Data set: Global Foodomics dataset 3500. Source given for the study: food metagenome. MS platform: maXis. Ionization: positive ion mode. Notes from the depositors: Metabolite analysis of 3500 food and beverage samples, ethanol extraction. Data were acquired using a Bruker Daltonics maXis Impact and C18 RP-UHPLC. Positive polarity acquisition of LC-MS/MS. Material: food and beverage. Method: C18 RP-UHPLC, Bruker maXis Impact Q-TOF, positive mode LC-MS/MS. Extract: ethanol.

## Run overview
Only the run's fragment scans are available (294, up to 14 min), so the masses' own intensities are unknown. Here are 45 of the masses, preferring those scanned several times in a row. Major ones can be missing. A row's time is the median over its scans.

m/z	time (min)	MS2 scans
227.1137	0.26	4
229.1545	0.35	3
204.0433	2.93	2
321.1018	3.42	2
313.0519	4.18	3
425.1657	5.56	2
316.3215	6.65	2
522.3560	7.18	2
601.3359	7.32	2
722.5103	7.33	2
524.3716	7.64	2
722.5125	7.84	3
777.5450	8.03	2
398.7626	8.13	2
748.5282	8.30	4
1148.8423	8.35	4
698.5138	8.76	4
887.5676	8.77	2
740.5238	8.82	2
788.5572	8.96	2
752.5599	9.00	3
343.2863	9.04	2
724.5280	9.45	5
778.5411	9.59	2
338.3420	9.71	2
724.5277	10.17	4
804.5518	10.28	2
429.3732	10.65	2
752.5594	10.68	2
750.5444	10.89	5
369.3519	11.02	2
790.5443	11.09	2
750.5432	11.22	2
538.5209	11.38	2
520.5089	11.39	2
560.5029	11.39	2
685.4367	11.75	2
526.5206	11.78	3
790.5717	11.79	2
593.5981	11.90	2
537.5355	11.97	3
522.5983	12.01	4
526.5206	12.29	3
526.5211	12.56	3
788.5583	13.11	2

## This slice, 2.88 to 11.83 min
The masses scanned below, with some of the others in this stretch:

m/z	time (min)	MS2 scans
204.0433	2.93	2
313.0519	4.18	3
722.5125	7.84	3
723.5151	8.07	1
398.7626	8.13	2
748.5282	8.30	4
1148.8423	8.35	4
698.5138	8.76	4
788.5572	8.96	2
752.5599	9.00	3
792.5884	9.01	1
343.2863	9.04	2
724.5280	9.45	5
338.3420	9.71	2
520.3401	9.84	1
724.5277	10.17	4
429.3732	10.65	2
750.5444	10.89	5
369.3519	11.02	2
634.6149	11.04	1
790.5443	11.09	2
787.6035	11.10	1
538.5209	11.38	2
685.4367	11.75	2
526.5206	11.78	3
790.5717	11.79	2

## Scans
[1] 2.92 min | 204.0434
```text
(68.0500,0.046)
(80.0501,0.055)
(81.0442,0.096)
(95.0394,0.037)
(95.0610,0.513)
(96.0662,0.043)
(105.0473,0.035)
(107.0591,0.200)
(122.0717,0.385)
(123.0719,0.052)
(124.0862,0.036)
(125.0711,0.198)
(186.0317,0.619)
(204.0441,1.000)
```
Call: Ion C6H10N3O3S+, likely [M+H]+ of C6H9N3O3S; structure open. Confidence 0.90.
Peak formulas, by exact mass:
  m/z 204.0441 C6H10N3O3S+ (precursor)
  m/z 125.0711 C6H9N2O+ (loss of HNO2S)
  m/z 124.0862 C6H10N3+ (loss of SO3)
  m/z 122.0717 C6H8N3+ (loss of H2O3S)
  m/z 105.0473 C3H9N2S+ (loss of C3HNO3)
  m/z 95.0610 C5H7N2+ (loss of CH3NO3S)
  m/z 81.0442 C4H5N2+ (loss of C2H5NO3S)
  m/z 80.0501 C5H6N+ (loss of CH4N2O3S)
  m/z 68.0500 C4H6N+ (loss of C2H4N2O3S)

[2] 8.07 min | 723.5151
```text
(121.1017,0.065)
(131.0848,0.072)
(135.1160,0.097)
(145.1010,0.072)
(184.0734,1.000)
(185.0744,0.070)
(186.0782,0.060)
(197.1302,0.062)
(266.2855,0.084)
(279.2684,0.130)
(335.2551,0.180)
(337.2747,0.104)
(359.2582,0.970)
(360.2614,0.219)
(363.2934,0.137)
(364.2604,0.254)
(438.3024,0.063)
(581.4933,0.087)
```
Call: Ion formula probably C41H73NO7P+. What was isolated is the M+1 isotope of that ion. Confidence 0.85.

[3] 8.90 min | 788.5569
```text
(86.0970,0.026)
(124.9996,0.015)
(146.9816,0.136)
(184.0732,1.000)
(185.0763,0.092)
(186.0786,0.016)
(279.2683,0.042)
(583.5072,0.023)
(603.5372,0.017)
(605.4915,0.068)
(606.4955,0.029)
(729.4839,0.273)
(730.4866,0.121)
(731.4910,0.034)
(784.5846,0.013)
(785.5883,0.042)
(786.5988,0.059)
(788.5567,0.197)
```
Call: Ion formula probably C44H80NNaO7P+. Confidence 0.58. Class: Glycerophospholipids.
Peak formulas, by exact mass:
  m/z 788.5567 C44H80NNaO7P+ (precursor)
  m/z 729.4839 C41H71NaO7P+ (loss of C3H9N)
  m/z 279.2683 C19H35O+
  m/z 146.9816 C2H5NaO4P+

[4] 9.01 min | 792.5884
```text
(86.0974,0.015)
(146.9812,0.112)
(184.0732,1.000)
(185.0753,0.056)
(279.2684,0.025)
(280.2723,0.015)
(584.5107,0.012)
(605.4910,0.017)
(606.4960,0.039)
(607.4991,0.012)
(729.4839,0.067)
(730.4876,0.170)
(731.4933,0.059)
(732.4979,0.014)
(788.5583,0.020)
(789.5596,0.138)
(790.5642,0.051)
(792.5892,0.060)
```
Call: Likely the lipid PC O-38:6 (C46H82NO7P, [M+H]+). Confidence 0.82.

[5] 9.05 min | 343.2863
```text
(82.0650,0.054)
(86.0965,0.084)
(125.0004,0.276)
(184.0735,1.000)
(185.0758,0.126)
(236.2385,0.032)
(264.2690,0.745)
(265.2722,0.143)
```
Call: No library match. Tentative formulas, best first: C21H35N4+ 0.08. Low-mass fragments fit 86.0965 C5H12N+, 82.0650 C5H8N+.

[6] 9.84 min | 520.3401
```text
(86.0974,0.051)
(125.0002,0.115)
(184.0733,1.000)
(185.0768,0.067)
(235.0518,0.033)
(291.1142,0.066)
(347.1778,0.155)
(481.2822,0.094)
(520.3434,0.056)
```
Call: Likely the lipid LPC 18:2 (C26H50NO7P, [M+H]+). Confidence 0.82.
Peak formulas, by exact mass:
  m/z 520.3434 C26H51NO7P+ (precursor)
  m/z 125.0002 C2H6O4P+

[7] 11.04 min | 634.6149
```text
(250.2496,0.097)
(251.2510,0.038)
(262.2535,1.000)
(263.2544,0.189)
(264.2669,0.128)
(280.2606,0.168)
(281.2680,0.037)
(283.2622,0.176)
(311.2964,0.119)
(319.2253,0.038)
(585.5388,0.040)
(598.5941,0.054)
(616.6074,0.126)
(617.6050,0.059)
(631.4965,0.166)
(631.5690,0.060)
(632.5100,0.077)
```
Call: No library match. Tentative formulas, best first: C41H80NO3+ 0.84. If right, neutral C41H79NO3, [M+H]+. If C41H80NO3+: assigned product ions: 598.5941 C41H76NO+, 283.2622 C18H35O2+, 264.2669 C18H34N+, 262.2535 C18H32N+.

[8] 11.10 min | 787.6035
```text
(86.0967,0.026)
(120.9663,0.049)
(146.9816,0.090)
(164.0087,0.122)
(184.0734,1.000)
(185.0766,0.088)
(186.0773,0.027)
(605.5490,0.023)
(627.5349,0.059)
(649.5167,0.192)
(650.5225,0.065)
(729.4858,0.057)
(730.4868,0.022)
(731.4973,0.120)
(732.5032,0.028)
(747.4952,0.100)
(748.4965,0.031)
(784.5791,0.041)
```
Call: Ion formula probably C44H85NO8P+. What was isolated is the M+1 isotope of that ion. Confidence 0.86.

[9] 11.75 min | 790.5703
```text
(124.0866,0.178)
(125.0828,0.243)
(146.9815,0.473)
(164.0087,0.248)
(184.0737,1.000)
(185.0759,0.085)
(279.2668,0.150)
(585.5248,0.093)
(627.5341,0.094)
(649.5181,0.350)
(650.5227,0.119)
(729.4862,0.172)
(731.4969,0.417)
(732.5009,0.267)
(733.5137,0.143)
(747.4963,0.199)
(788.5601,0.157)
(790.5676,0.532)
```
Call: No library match. No confident formula. Neutral losses: C3H9N to 731.4969. Low-mass fragments fit 124.0866 C6H10N3+.

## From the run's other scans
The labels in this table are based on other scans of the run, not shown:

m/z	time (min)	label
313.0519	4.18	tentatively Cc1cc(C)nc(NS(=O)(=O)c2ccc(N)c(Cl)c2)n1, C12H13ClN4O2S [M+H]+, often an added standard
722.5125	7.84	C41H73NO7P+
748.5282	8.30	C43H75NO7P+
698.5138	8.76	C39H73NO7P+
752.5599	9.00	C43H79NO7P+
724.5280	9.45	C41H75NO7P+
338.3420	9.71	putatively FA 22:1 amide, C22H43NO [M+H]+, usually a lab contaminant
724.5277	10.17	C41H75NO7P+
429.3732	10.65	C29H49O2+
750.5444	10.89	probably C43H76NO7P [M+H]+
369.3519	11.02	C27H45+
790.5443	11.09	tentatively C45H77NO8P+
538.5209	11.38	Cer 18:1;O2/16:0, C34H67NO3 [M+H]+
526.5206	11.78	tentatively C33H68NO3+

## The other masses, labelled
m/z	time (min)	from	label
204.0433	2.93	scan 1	probably C6H9N3O3S [M+H]+
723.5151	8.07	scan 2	perhaps an isotope peak of C41H73NO7P+
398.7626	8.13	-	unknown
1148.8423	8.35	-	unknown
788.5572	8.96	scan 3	tentatively C44H80NNaO7P+
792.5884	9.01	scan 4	likely PC O-38:6, C46H82NO7P [M+H]+
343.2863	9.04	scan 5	unknown
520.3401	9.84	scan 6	likely LPC 18:2, C26H50NO7P [M+H]+
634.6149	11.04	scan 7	unknown
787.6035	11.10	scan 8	perhaps an isotope peak of C44H85NO8P+
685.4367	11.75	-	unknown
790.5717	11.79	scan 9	unknown